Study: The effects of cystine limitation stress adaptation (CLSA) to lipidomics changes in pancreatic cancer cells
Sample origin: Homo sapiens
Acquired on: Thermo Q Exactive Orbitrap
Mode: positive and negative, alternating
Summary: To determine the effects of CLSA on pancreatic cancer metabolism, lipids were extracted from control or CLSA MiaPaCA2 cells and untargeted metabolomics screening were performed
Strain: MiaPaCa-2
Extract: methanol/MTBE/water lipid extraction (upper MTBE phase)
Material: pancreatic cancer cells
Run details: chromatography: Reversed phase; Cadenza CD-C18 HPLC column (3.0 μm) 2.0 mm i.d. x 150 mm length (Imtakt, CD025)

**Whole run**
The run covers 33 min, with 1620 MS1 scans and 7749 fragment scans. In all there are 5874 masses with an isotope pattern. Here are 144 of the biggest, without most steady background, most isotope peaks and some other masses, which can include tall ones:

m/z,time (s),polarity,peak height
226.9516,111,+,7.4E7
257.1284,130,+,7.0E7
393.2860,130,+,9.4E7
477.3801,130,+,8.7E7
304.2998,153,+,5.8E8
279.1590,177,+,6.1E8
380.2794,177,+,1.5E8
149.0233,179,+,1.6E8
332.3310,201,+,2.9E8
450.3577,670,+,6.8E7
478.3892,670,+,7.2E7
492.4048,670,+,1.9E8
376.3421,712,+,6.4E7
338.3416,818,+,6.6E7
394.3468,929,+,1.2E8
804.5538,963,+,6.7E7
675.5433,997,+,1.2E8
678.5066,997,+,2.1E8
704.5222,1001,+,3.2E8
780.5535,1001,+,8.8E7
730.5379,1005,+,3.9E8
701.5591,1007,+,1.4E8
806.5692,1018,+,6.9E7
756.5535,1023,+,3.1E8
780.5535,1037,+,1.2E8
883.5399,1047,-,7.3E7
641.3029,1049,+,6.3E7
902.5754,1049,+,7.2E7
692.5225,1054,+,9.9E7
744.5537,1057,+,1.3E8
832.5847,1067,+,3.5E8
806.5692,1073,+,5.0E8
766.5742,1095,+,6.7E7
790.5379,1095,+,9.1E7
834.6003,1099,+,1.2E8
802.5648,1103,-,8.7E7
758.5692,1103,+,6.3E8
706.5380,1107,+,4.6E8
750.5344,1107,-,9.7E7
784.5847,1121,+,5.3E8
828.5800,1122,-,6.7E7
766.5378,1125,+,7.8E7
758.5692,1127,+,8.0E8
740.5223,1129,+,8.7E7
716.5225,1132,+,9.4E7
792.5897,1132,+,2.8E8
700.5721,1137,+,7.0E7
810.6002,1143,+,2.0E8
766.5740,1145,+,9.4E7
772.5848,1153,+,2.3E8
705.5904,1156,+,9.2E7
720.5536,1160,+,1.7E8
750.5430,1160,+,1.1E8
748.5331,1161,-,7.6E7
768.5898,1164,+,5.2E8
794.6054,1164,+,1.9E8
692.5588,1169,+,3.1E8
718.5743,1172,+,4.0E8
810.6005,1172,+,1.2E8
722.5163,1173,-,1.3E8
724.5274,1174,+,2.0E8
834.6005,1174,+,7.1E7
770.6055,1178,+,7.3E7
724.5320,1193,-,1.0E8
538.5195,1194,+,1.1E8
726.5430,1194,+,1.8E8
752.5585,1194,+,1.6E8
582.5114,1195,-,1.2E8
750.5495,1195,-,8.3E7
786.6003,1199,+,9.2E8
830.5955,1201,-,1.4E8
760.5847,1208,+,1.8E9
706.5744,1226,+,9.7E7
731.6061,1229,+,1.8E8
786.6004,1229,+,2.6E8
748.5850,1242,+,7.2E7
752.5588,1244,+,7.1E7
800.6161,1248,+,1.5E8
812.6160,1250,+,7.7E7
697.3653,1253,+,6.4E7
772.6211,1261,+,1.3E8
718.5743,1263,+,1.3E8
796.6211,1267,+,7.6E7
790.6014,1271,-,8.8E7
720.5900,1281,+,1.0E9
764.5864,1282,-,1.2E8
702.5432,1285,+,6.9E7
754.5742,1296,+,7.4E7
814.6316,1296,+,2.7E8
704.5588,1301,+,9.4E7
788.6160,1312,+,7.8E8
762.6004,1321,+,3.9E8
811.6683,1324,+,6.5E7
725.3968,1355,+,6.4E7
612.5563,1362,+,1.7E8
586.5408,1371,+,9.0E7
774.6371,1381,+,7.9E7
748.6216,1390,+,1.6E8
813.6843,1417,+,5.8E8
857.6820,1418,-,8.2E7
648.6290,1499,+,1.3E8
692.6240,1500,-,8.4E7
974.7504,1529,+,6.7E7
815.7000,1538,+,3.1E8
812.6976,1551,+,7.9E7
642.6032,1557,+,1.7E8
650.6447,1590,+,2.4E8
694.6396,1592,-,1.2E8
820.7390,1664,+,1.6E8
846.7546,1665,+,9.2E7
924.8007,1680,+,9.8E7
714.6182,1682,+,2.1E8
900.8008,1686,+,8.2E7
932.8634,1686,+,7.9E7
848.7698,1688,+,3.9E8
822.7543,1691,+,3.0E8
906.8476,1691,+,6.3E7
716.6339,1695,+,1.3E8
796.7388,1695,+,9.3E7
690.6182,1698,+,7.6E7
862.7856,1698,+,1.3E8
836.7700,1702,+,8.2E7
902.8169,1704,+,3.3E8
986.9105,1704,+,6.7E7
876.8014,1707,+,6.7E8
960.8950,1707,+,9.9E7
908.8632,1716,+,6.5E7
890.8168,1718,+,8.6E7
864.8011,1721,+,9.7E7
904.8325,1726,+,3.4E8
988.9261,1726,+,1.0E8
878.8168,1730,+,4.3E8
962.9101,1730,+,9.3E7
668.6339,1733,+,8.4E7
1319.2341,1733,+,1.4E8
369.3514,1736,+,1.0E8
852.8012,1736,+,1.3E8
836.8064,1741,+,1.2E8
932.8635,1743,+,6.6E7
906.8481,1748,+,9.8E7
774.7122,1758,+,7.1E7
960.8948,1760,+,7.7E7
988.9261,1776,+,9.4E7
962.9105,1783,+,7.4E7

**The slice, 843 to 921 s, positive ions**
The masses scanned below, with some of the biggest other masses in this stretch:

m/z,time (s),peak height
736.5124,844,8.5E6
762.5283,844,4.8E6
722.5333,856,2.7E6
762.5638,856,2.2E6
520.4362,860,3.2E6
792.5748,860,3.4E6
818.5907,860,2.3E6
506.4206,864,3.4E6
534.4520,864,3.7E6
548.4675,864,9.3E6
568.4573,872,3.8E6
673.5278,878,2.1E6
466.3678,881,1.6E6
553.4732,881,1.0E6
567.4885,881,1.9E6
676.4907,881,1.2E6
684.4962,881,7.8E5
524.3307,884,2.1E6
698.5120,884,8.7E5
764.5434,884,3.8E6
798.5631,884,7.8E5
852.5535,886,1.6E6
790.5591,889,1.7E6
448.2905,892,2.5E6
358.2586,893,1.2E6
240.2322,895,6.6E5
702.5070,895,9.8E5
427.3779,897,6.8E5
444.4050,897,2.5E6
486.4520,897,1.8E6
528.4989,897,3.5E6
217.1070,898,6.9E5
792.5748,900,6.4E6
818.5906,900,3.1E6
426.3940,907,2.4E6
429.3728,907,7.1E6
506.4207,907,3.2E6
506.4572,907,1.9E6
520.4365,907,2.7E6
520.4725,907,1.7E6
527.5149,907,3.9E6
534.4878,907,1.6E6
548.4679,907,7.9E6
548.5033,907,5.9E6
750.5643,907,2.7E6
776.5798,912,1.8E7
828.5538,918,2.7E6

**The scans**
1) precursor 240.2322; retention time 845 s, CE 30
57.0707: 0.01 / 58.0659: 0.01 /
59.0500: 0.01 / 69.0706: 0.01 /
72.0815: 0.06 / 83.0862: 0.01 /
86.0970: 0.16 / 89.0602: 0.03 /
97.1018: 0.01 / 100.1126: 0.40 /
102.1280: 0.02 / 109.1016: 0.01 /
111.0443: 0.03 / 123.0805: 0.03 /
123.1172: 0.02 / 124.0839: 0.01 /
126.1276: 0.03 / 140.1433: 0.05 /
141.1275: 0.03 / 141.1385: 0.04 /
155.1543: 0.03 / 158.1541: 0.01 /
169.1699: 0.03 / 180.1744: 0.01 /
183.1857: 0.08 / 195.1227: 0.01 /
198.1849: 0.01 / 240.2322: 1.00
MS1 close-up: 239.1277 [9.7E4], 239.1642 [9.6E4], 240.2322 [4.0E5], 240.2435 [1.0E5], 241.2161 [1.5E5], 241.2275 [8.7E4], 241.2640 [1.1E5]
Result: C15H30NO+; most likely C15H29NO as [M+H]+. No structure assigned.

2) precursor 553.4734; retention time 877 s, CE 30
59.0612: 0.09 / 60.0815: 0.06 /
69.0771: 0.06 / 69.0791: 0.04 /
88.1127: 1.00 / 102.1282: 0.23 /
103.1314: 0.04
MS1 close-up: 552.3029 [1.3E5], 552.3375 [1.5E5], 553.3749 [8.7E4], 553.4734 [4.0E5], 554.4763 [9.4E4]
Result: Low-mass fragments fit 102.1282 C6H16N+, 88.1127 C5H14N+, 60.0815 C3H10N+. Formula candidates: C36H61N2O2+, score 0.87. The first would be C36H60N2O2 as [M+H]+. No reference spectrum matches.

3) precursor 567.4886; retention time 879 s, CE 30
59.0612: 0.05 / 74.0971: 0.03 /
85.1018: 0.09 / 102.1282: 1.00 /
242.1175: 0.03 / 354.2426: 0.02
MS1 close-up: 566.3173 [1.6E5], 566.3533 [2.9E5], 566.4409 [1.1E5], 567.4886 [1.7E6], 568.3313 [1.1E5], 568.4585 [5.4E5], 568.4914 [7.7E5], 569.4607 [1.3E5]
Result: Fragment formulas: 102.1282 C6H16N+, 85.1018 C6H13+. Ion C37H63N2O2+; neutral C37H62N2O2, RDBE 8; structure open.

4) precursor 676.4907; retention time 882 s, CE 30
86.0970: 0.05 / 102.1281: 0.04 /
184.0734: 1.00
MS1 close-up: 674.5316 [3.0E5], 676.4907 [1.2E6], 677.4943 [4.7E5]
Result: phosphatidylcholine; PC 28:1; C36H70NO8P; [M+H]+. Sum composition; the individual chains are not resolved.

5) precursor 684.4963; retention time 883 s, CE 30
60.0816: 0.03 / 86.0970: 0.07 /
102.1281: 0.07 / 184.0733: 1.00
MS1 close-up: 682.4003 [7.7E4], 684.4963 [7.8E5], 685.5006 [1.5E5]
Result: ether phosphatidylcholine; PC O-30:4; C38H70NO7P; [M+H]+.

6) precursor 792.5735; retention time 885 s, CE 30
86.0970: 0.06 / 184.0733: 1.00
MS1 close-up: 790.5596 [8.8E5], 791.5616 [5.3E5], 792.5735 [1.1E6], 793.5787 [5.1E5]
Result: Assigned product ions: 184.0733 C5H15NO4P+, 86.0970 C5H12N+. [M+H]+ of PC 34:1;O2, C42H82NO10P.

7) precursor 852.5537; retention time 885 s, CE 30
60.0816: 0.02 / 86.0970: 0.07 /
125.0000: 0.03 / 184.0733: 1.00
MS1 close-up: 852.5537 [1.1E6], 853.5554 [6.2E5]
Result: PC 42:11, C50H78NO8P, [M+H]+; phosphatidylcholine by its class-specific fragments.

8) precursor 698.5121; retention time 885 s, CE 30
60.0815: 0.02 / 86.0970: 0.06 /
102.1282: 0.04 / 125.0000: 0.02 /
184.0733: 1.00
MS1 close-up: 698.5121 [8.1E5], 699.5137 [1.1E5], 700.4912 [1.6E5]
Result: Assigned product ions: 184.0733 C5H15NO4P+, 102.1282 C6H16N+, 86.0970 C5H12N+. Ion formula probably C39H73NO7P+.

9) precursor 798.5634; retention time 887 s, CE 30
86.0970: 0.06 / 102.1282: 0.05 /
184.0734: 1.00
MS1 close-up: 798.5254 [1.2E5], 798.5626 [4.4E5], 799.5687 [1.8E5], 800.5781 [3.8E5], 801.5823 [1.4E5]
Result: [M+H]+ of PC 36:4;O, C44H80NO9P.

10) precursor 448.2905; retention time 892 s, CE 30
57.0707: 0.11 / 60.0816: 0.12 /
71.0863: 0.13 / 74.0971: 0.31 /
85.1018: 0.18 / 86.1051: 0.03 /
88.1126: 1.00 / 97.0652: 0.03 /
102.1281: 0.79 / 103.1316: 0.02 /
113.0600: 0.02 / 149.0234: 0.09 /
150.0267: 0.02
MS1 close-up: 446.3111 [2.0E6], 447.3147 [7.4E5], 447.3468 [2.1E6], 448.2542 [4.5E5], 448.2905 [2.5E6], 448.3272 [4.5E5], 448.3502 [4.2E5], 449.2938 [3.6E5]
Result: Formula candidates: C22H42NO8+, score 0.88. Under C22H42NO8+: assigned ions: 85.1018 C6H13+, 71.0863 C5H11+. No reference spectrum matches.

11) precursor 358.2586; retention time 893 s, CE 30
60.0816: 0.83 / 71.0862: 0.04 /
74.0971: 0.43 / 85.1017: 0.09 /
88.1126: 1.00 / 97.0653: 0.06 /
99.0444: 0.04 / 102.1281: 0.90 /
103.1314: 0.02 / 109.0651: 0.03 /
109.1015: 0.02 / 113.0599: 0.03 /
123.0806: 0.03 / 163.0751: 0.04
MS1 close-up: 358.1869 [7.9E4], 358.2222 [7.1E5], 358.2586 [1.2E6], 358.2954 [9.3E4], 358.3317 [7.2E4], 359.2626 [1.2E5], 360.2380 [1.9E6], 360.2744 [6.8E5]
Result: Ion formula probably C19H36NO5+.

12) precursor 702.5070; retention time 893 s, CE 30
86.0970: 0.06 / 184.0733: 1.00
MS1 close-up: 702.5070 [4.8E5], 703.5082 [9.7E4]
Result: Lipid: PC 30:2 (C38H72NO8P, [M+H]+). Sum composition; the individual chains are not resolved.

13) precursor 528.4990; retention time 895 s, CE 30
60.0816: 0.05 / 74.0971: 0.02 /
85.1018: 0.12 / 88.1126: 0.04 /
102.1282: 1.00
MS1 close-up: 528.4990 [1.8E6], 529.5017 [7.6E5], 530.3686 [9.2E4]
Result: Ion formula probably C32H66NO4+.

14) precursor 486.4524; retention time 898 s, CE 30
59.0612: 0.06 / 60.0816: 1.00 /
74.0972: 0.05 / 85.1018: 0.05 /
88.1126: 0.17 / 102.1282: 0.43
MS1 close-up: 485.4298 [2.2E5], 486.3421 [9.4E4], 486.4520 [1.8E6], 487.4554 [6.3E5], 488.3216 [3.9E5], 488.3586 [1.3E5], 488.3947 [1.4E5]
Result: Low-mass fragments fit 102.1282 C6H16N+, 88.1126 C5H14N+, 74.0972 C4H12N+. No confident formula. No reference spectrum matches.

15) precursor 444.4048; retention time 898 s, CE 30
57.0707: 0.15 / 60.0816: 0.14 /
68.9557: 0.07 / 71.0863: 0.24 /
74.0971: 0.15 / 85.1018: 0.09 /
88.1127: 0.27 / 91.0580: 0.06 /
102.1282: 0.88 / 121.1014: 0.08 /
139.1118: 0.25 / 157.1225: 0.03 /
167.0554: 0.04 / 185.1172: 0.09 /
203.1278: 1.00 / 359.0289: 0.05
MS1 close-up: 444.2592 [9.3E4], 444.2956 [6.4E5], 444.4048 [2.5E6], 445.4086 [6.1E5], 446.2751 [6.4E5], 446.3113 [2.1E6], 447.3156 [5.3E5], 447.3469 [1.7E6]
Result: Composition C26H54NO4+; not identified further.

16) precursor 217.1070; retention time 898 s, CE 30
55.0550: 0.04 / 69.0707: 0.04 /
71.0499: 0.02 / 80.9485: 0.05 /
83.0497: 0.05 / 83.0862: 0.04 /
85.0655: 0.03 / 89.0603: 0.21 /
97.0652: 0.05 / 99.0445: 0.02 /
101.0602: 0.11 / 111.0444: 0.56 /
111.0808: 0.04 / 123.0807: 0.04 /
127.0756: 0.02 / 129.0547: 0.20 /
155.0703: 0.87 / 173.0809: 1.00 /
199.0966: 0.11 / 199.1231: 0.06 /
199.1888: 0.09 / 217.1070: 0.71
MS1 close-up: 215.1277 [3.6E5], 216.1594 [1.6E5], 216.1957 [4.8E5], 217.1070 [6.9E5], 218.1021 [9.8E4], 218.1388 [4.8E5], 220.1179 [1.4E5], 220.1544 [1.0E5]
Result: Precursor loses H2O to 199.0966. Tentatively Lactone G (AA-DEG), O=C1CCCCC(=O)OCCOCCO1 or a related isomer (C10H16O5, [M+H]+).
Candidates for C10H16O5 [M+H]+, with the chance of each: Lactone G (AA-DEG), O=C1CCCCC(=O)OCCOCCO1: 0.30 | other: 0.70

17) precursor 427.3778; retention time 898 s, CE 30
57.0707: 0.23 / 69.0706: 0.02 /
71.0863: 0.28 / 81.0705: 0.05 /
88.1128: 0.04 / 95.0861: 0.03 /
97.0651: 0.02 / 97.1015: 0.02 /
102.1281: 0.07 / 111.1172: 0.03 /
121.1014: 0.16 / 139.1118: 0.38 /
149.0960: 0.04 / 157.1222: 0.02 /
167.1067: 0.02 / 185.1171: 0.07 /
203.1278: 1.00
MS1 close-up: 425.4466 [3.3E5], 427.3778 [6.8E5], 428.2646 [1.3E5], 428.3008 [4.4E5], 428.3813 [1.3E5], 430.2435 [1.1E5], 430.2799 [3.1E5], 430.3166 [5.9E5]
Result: C26H51O4+; most likely C26H50O4 as [M+H]+. No structure assigned.
Candidates for C26H50O4 [M+H]+, with the chance of each: bis (2ethylhexyl) sebacate, CCCCC(CC)COC(=O)CCCCCCCCC(=O)OCC(CC)CCCC: 0.11 | Dioctyl sebacate, CCCCCCCCOC(=O)CCCCCCCCC(=O)OCCCCCCCC: 0.08 | other: 0.81

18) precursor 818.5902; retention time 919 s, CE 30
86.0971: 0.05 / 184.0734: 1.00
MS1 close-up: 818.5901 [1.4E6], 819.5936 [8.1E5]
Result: Fragment formulas: 184.0734 C5H15NO4P+, 86.0971 C5H12N+. Probably PC 36:2;O2, C44H84NO10P, as [M+H]+.

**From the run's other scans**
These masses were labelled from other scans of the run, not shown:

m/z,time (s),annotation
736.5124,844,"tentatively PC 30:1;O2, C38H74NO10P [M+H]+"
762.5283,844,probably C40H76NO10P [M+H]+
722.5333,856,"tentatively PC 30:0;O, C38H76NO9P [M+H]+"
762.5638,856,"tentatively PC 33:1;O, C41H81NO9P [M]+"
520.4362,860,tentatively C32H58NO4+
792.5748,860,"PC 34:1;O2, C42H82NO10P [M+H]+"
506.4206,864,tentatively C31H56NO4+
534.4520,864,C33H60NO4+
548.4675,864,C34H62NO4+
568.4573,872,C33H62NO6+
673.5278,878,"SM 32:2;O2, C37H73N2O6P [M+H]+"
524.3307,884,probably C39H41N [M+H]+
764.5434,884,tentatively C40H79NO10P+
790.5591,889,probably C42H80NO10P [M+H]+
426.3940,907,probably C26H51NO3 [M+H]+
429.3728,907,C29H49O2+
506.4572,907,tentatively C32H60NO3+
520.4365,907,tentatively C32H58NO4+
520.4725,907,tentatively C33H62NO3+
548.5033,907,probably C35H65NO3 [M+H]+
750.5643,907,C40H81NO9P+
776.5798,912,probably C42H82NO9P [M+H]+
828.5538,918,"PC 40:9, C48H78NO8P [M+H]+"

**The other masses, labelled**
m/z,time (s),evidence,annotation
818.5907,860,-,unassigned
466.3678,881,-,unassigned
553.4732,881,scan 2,unassigned
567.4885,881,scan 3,C37H63N2O2+
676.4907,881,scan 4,"PC 28:1, C36H70NO8P [M+H]+"
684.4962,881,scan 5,"PC O-30:4, C38H70NO7P [M+H]+"
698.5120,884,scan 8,tentatively C39H73NO7P+
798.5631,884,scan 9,"PC 36:4;O, C44H80NO9P [M+H]+"
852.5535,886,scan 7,"PC 42:11, C50H78NO8P [M+H]+"
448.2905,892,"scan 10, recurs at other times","unassigned (perhaps background, or a peak's tail)"
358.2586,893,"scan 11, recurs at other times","tentatively C19H36NO5+ (perhaps background, or a peak's tail)"
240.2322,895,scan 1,probably C15H29NO [M+H]+
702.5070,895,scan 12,"PC 30:2, C38H72NO8P [M+H]+"
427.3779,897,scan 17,probably C26H50O4 [M+H]+
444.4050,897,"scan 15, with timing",probably [M+NH4]+ of the molecule that gives 427.3779 (C26H50O4)
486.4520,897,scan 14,unassigned
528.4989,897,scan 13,tentatively C32H66NO4+
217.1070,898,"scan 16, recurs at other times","tentatively Lactone G (AA-DEG) or an isomer, C10H16O5 [M+H]+, usually a lab contaminant (perhaps background, or a peak's tail)"
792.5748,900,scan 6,"PC 34:1;O2, C42H82NO10P [M+H]+"
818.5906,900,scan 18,"likely PC 36:2;O2, C44H84NO10P [M+H]+"
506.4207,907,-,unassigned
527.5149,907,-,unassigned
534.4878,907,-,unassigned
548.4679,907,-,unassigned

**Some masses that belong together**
- At 897 s, 2 masses probably come from one molecule, C26H50O4: 427.3779 [M+H]+ and 444.4050 [M+NH4]+.